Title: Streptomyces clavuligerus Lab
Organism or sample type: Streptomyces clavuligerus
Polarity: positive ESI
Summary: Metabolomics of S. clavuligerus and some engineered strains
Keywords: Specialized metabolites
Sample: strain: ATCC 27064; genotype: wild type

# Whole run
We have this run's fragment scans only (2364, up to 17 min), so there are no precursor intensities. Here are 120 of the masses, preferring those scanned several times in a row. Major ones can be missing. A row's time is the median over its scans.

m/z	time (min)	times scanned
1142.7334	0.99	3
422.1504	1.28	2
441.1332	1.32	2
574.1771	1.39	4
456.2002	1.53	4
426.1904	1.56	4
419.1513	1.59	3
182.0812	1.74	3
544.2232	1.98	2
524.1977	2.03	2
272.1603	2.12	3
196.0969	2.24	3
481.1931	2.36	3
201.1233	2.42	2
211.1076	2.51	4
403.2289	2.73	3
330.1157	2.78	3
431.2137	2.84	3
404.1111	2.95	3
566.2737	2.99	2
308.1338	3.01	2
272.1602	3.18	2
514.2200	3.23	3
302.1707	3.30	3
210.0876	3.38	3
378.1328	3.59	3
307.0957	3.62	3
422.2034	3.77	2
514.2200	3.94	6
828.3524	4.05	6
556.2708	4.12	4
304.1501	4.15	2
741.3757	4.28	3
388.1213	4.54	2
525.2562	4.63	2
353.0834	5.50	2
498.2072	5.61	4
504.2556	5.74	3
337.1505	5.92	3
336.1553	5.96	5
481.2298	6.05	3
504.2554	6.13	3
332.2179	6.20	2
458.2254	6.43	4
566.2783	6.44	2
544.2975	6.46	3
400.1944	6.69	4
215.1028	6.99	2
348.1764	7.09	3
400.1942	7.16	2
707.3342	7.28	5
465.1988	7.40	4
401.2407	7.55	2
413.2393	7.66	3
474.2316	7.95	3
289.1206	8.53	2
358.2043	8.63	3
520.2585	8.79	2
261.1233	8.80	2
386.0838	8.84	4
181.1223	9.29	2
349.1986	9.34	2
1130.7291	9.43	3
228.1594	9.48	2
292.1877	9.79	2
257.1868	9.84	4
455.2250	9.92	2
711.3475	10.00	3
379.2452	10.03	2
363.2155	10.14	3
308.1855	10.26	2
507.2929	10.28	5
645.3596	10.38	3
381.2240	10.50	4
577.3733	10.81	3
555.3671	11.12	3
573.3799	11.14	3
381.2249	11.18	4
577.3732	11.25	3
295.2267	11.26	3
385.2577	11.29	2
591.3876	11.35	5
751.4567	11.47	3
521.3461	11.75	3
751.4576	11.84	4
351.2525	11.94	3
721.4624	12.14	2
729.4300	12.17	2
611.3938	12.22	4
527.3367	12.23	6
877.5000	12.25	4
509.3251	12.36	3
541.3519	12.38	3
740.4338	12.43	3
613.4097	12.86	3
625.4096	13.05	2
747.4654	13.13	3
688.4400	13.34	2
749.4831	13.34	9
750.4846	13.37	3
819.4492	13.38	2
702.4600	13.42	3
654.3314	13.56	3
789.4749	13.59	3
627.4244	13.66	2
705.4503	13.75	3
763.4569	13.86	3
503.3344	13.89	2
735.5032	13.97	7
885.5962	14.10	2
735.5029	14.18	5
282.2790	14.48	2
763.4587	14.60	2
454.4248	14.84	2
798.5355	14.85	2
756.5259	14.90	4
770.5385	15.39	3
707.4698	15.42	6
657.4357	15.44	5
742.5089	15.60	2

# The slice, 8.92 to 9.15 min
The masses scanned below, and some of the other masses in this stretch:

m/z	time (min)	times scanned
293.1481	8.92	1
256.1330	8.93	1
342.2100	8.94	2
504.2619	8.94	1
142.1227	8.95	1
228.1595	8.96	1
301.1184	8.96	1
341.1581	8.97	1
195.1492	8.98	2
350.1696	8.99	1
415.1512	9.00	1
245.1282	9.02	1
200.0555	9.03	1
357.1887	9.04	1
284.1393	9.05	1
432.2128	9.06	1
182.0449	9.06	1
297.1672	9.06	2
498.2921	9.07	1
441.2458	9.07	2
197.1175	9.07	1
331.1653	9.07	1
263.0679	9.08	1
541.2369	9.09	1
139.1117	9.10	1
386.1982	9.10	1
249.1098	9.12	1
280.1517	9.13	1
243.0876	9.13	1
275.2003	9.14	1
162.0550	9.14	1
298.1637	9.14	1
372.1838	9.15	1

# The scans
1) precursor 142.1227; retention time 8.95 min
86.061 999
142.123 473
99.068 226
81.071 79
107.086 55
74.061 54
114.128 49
Ion formula C8H16NO+; adduct and structure open.
Peak assignments: 74.061: C3H8NO+; 81.071: C6H9+; 86.061: C4H8NO+; 107.086: C8H11+; 114.128: C7H16N+; 142.123: precursor

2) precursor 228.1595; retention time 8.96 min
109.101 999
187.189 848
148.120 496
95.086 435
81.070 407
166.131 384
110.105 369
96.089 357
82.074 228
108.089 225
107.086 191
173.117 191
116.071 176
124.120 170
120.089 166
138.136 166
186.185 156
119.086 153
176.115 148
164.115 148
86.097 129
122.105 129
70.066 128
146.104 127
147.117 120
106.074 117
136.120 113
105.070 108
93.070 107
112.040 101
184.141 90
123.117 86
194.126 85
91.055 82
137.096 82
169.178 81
Ion formula C12H22NO3+; adduct and structure open. Much of the strong signal is not assigned to this ion.

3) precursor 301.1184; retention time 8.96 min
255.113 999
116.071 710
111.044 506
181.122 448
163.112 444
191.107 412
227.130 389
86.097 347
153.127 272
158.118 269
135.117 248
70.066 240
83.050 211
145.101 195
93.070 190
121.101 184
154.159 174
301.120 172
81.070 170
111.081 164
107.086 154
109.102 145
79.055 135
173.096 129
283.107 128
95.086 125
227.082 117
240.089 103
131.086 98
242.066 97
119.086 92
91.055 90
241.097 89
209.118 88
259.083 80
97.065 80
Best ion formula, uncertain: C16H17N2O4+.
Peak assignments: 70.066: C4H8N+; 79.055: C6H7+; 81.070: C6H9+; 83.050: C5H7O+; 91.055: C7H7+; 93.070: C7H9+; 95.086: C7H11+; 97.065: C6H9O+; 107.086: C8H11+; 109.102: C8H13+; 111.044: C6H7O2+; 111.081: C7H11O+; 116.071: C5H10NO2+; 119.086: C9H11+; 121.101: C9H13+; 131.086: C10H11+; 145.101: C11H13+; 173.096: C12H13O+; 191.107: C12H15O2+; 227.082: C13H11N2O2+; 227.130: C15H17NO+•; 240.089: C14H12N2O2+•; 241.097: C14H13N2O2+; 255.113: C15H15N2O2+; 283.107: C16H15N2O3+; 301.120: precursor

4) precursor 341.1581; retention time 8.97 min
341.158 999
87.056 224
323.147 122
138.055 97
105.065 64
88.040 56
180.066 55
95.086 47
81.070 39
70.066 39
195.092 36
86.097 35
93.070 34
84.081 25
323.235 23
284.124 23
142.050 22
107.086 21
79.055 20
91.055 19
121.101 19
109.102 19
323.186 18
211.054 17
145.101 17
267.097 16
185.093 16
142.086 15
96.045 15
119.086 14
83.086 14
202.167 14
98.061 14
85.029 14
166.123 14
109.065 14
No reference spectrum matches. No formula scored well. Fragments with one fitting formula: 166.123 C10H16NO+, 145.101 C11H13+, 142.086 C7H12NO2+, 142.050 C6H8NO3+, 138.055 C7H8NO2+, 121.101 C9H13+, 119.086 C9H11+, 109.102 C8H13+, 109.065 C7H9O+, 107.086 C8H11+, 98.061 C5H8NO+, 96.045 C5H6NO+, 95.086 C7H11+, 93.070 C7H9+, 91.055 C7H7+, 87.056 C3H7N2O+, 85.029 C4H5O2+.

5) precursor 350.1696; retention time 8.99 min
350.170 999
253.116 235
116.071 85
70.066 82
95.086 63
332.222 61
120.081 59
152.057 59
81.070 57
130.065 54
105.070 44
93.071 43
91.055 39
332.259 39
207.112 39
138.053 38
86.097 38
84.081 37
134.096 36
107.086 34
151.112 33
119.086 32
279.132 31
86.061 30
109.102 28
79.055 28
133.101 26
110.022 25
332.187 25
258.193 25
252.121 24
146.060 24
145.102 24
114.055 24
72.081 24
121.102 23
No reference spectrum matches. No formula scored well. Fragments with one fitting formula: 151.112 C10H15O+, 145.102 C11H13+, 133.101 C10H13+, 130.065 C9H8N+, 121.102 C9H13+, 120.081 C8H10N+, 119.086 C9H11+, 116.071 C5H10NO2+, 114.055 C5H8NO2+, 109.102 C8H13+, 107.086 C8H11+, 105.070 C8H9+, 95.086 C7H11+, 91.055 C7H7+. Often a marker: 130.065 (indole methylene), 120.081 (phenylalanine immonium), 91.055 (benzyl or tropylium); isomers are possible.

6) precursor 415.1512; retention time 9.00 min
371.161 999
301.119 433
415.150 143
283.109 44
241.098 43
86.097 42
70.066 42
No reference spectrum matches. No formula scored well. Precursor loses CO2 to 371.161.

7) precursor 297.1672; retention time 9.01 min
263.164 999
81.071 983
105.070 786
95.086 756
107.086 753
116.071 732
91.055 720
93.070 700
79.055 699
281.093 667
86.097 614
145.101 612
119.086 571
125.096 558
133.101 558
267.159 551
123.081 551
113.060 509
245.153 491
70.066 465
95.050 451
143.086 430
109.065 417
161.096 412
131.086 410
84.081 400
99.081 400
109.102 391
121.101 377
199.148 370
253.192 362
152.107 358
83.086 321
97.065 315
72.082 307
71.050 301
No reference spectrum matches. No formula scored well. Fragments with one fitting formula: 152.107 C9H14NO+, 145.101 C11H13+, 143.086 C11H11+, 133.101 C10H13+, 131.086 C10H11+, 125.096 C8H13O+, 121.101 C9H13+, 119.086 C9H11+, 116.071 C5H10NO2+, 113.060 C6H9O2+, 109.102 C8H13+, 107.086 C8H11+, 105.070 C8H9+, 99.081 C6H11O+, 97.065 C6H9O+, 95.086 C7H11+, 95.050 C6H7O+, 93.070 C7H9+, 91.055 C7H7+, 86.097 C5H12N+. Often a marker: 91.055 (benzyl or tropylium), 86.097 (leucine or isoleucine immonium); isomers are possible.

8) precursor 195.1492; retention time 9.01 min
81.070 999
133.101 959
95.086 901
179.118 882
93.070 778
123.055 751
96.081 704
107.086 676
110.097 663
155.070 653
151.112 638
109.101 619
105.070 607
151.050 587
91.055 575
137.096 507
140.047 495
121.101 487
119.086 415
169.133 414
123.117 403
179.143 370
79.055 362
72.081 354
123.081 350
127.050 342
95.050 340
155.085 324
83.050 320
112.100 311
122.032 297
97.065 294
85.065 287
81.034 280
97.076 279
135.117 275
Ion formula C11H19N2O+; adduct and structure open. This scan alone may not settle the call.
Peak assignments: 72.081: C4H10N+; 79.055: C6H7+; 81.034: C5H5O+; 81.070: C6H9+; 83.050: C5H7O+; 85.065: C5H9O+; 91.055: C7H7+; 93.070: C7H9+; 95.050: C6H7O+; 95.086: C7H11+; 96.081: C6H10N+; 97.065: C6H9O+; 97.076: C5H9N2+; 105.070: C8H9+; 107.086: C8H11+; 109.101: C8H13+; 110.097: C7H12N+; 119.086: C9H11+; 121.101: C9H13+; 123.055: C6H7N2O+; 123.081: C8H11O+; 123.117: C9H15+; 133.101: C10H13+; 135.117: C10H15+; 137.096: C9H13O+; 151.112: C10H15O+; 169.133: C9H17N2O+; 179.118: C10H15N2O+

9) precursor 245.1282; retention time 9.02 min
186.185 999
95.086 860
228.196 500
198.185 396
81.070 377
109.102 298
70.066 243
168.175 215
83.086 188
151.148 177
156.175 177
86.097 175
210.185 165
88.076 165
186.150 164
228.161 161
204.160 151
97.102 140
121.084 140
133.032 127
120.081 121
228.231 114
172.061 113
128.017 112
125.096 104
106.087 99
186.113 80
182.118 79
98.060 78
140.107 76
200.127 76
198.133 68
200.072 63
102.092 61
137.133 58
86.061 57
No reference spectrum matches. No formula scored well. Fragments with one fitting formula: 172.061 C7H10NO4+, 125.096 C8H13O+, 120.081 C8H10N+, 109.102 C8H13+, 106.087 C4H12NO2+, 102.092 C5H12NO+, 98.060 C5H8NO+, 97.102 C7H13+, 95.086 C7H11+, 88.076 C4H10NO+, 86.097 C5H12N+, 86.061 C4H8NO+, 83.086 C6H11+. Often a marker: 86.097 (leucine or isoleucine immonium); isomers are possible.

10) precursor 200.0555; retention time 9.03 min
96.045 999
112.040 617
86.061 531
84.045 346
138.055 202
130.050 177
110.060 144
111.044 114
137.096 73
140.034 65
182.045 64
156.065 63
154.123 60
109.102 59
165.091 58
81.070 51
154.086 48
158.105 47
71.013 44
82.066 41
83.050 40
[M+H]+ of C8H9NO5; a weak lead is Clavulanic acid, O=C(O)C1C(=CCO)OC2CC(=O)N21 or something close to it.
Chance of each structure for C8H9NO5 [M+H]+: Clavulanic acid, O=C(O)C1C(=CCO)OC2CC(=O)N21: 0.45; 2-(prop-2-ynoylamino)pentanedioic acid, C#CC(=O)NC(CCC(=O)O)C(=O)O: 0.25; other: 0.30
Peak assignments: 71.013: C3H3O2+; 81.070: C6H9+; 82.066: C5H8N+; 83.050: C5H7O+; 84.045: C4H6NO+; 86.061: C4H8NO+; 96.045: C5H6NO+; 110.060: C6H8NO+; 111.044: C6H7O2+; 112.040: C5H6NO2+; 130.050: C5H8NO3+; 138.055: C7H8NO2+; 140.034: C6H6NO3+; 156.065: C7H10NO3+; 182.045: C8H8NO4+

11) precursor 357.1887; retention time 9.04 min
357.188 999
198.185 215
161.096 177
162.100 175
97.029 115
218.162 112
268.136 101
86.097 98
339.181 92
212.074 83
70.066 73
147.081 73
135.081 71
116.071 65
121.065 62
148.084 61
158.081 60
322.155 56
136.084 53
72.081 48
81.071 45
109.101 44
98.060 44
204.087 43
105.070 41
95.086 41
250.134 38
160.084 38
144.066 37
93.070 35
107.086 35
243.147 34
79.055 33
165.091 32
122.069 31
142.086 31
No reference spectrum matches. No formula scored well. Fragments with one fitting formula: 165.091 C10H13O2+, 158.081 C7H12NO3+, 144.066 C6H10NO3+, 142.086 C7H12NO2+, 135.081 C9H11O+, 121.065 C8H9O+, 116.071 C5H10NO2+, 109.101 C8H13+, 107.086 C8H11+, 105.070 C8H9+, 98.060 C5H8NO+, 97.029 C5H5O2+, 95.086 C7H11+, 93.070 C7H9+, 86.097 C5H12N+. Often a marker: 86.097 (leucine or isoleucine immonium); isomers are possible.

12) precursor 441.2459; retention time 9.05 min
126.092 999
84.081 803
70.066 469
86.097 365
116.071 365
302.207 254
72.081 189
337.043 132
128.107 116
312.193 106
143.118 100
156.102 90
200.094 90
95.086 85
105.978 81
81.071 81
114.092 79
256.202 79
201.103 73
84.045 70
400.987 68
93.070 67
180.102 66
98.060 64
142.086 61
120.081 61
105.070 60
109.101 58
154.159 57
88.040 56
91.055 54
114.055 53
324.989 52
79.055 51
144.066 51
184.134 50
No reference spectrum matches. No formula scored well. Fragments with one fitting formula: 156.102 C8H14NO2+, 154.159 C10H20N+, 144.066 C6H10NO3+, 143.118 C7H15N2O+, 142.086 C7H12NO2+, 128.107 C7H14NO+, 126.092 C7H12NO+, 116.071 C5H10NO2+, 114.092 C6H12NO+, 114.055 C5H8NO2+, 109.101 C8H13+, 105.070 C8H9+, 98.060 C5H8NO+, 95.086 C7H11+, 93.070 C7H9+, 79.055 C6H7+.

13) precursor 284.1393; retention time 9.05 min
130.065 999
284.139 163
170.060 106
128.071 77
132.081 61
Neutral formula C16H17N3O2 ([M+H]+); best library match cyclo(L-Trp-L-Pro), SMILES O=C1NC(Cc2c[nH]c3ccccc23)C(=O)N2CCCC12.
Peak assignments: 130.065: C9H8N+ indolylmethyl (quinolinium); 132.081: C9H10N+ from *Cc1c[nH]c2ccccc12; 170.060: C11H8NO+; 284.139: precursor

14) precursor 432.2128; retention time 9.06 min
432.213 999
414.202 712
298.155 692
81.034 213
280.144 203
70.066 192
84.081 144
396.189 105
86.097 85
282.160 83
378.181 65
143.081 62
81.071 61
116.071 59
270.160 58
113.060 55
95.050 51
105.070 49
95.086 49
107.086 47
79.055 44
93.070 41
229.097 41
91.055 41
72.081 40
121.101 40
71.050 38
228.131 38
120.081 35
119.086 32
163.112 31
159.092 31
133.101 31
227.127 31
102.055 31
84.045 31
Likely formula C22H29N3O6 ([M+H]+, ion C22H30N3O6+).
Peak assignments: 70.066: C4H8N+; 71.050: C4H7O+; 72.081: C4H10N+; 79.055: C6H7+; 81.034: C5H5O+; 81.071: C6H9+; 84.045: C4H6NO+; 84.081: C5H10N+; 86.097: C5H12N+; 91.055: C7H7+; 93.070: C7H9+; 95.050: C6H7O+; 95.086: C7H11+; 102.055: C4H8NO2+; 105.070: C8H9+; 107.086: C8H11+; 113.060: C6H9O2+; 116.071: C5H10NO2+; 119.086: C9H11+; 120.081: C8H10N+; 121.101: C9H13+; 133.101: C10H13+; 143.081: C6H11N2O2+; 159.092: C10H11N2+; 163.112: C11H15O+; 227.127: C12H19O4+; 229.097: C13H13N2O2+; 270.160: C16H20N3O+; 280.144: C17H18N3O+; 282.160: C17H20N3O+; 298.155: C17H20N3O2+; 378.181: C22H24N3O3+; 414.202: C22H28N3O5+; 432.213: precursor

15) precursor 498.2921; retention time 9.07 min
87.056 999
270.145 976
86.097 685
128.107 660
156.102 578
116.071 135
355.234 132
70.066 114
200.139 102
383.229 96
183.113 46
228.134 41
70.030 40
Likely formula C23H39N5O7 ([M+H]+, ion C23H40N5O7+).
Peak assignments: 70.030: C3H4NO+; 70.066: C4H8N+; 86.097: C5H12N+; 87.056: C3H7N2O+; 116.071: C5H10NO2+; 128.107: C7H14NO+; 156.102: C8H14NO2+; 183.113: C9H15N2O2+; 200.139: C9H18N3O2+; 228.134: C10H18N3O3+; 270.145: C12H20N3O4+; 355.234: C17H31N4O4+; 383.229: C18H31N4O5+

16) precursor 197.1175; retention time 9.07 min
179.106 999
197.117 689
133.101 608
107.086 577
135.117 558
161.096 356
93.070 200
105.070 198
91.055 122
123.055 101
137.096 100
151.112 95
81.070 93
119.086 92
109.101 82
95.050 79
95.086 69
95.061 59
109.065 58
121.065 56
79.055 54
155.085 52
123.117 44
Loliolide, C11H16O3, [M+H]+, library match (level 2). SMILES O1C(=O)C=C2C(C)(C)CC(O)CC12C.
Peak assignments: 79.055: C6H7+; 81.070: C6H9+; 91.055: C7H7+; 93.070: C7H9+; 95.050: C6H7O+; 95.086: C7H11+; 105.070: C8H9+; 107.086: C8H11+; 109.065: C7H9O+; 109.101: C8H13+; 119.086: C9H11+; 121.065: C8H9O+; 123.117: C9H15+; 133.101: C10H13+; 135.117: C10H15+; 137.096: C9H13O+; 151.112: C10H15O+; 161.096: C11H13O+; 179.106: C11H15O2+; 197.117: precursor

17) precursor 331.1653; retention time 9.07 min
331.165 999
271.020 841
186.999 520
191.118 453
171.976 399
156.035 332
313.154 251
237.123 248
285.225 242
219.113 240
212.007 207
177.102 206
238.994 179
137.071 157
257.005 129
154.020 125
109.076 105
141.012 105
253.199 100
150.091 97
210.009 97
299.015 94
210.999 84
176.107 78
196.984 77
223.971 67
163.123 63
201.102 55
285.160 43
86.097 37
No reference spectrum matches. No formula scored well. Precursor loses H2O to 313.154. Fragments with one fitting formula: 163.123 C10H15N2+, 150.091 C9H12NO+, 137.071 C7H9N2O+, 109.076 C6H9N2+.

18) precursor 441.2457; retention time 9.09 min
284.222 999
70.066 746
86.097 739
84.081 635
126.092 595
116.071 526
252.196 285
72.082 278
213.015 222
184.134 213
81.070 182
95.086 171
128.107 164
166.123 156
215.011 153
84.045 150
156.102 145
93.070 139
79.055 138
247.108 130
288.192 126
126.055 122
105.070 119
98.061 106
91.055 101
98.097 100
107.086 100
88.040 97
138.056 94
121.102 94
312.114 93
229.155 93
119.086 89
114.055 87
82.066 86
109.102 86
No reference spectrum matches. No formula scored well. Fragments with one fitting formula: 166.123 C10H16NO+, 156.102 C8H14NO2+, 128.107 C7H14NO+, 126.092 C7H12NO+, 126.055 C6H8NO2+, 121.102 C9H13+, 119.086 C9H11+, 116.071 C5H10NO2+, 114.055 C5H8NO2+, 109.102 C8H13+, 107.086 C8H11+, 105.070 C8H9+, 98.097 C6H12N+, 98.061 C5H8NO+, 93.070 C7H9+, 91.055 C7H7+.

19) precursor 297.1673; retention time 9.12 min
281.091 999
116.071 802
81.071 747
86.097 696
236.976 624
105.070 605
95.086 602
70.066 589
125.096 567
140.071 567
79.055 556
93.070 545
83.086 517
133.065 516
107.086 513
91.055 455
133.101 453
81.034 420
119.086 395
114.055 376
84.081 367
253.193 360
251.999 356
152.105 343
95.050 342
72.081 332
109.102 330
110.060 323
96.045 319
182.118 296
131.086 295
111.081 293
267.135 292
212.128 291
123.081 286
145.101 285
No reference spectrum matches. No formula scored well. Fragments with one fitting formula: 145.101 C11H13+, 133.101 C10H13+, 131.086 C10H11+, 125.096 C8H13O+, 119.086 C9H11+, 116.071 C5H10NO2+, 111.081 C7H11O+, 110.060 C6H8NO+, 109.102 C8H13+, 107.086 C8H11+, 105.070 C8H9+, 96.045 C5H6NO+, 95.086 C7H11+, 95.050 C6H7O+, 93.070 C7H9+, 91.055 C7H7+, 86.097 C5H12N+, 83.086 C6H11+. Often a marker: 91.055 (benzyl or tropylium), 86.097 (leucine or isoleucine immonium); isomers are possible.

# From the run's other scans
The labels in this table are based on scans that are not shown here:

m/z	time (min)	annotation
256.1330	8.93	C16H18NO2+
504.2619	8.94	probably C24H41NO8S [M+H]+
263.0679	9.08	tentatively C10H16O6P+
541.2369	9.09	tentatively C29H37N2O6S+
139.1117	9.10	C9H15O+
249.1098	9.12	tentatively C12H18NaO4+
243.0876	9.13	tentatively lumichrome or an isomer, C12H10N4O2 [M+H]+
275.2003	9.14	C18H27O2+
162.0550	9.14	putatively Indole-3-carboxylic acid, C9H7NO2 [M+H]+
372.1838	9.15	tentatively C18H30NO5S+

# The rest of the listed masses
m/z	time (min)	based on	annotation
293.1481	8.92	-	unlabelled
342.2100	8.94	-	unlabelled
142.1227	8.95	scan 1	C8H16NO+
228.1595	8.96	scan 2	probably C12H22NO3+ (the spectrum may be mixed)
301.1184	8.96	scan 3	tentatively C16H17N2O4+
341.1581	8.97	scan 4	unlabelled
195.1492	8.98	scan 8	probably C11H19N2O+
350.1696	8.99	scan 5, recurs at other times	unlabelled (perhaps background, or a peak's tail)
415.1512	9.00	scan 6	unlabelled
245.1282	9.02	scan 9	unlabelled
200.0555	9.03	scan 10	tentatively Clavulanic acid or an isomer, C8H9NO5 [M+H]+
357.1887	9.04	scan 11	unlabelled
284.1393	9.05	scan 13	putatively cyclo(L-Trp-L-Pro), C16H17N3O2 [M+H]+
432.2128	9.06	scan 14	probably C22H29N3O6 [M+H]+
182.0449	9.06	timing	probably [M+H-H2O]+ of the molecule that gives 200.0555 (tentatively Clavulanic acid or an isomer)
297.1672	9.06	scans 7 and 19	unlabelled
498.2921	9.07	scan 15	probably C23H39N5O7 [M+H]+
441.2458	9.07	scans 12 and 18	unlabelled
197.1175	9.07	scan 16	putatively Loliolide, C11H16O3 [M+H]+
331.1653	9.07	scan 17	unlabelled
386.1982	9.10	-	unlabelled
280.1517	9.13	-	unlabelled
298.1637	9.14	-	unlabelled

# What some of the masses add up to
- At 9.03 min, 2 masses probably come from one molecule, tentatively Clavulanic acid or an isomer (C8H9NO5): 200.0555 [M+H]+ and 182.0449 [M+H-H2O]+.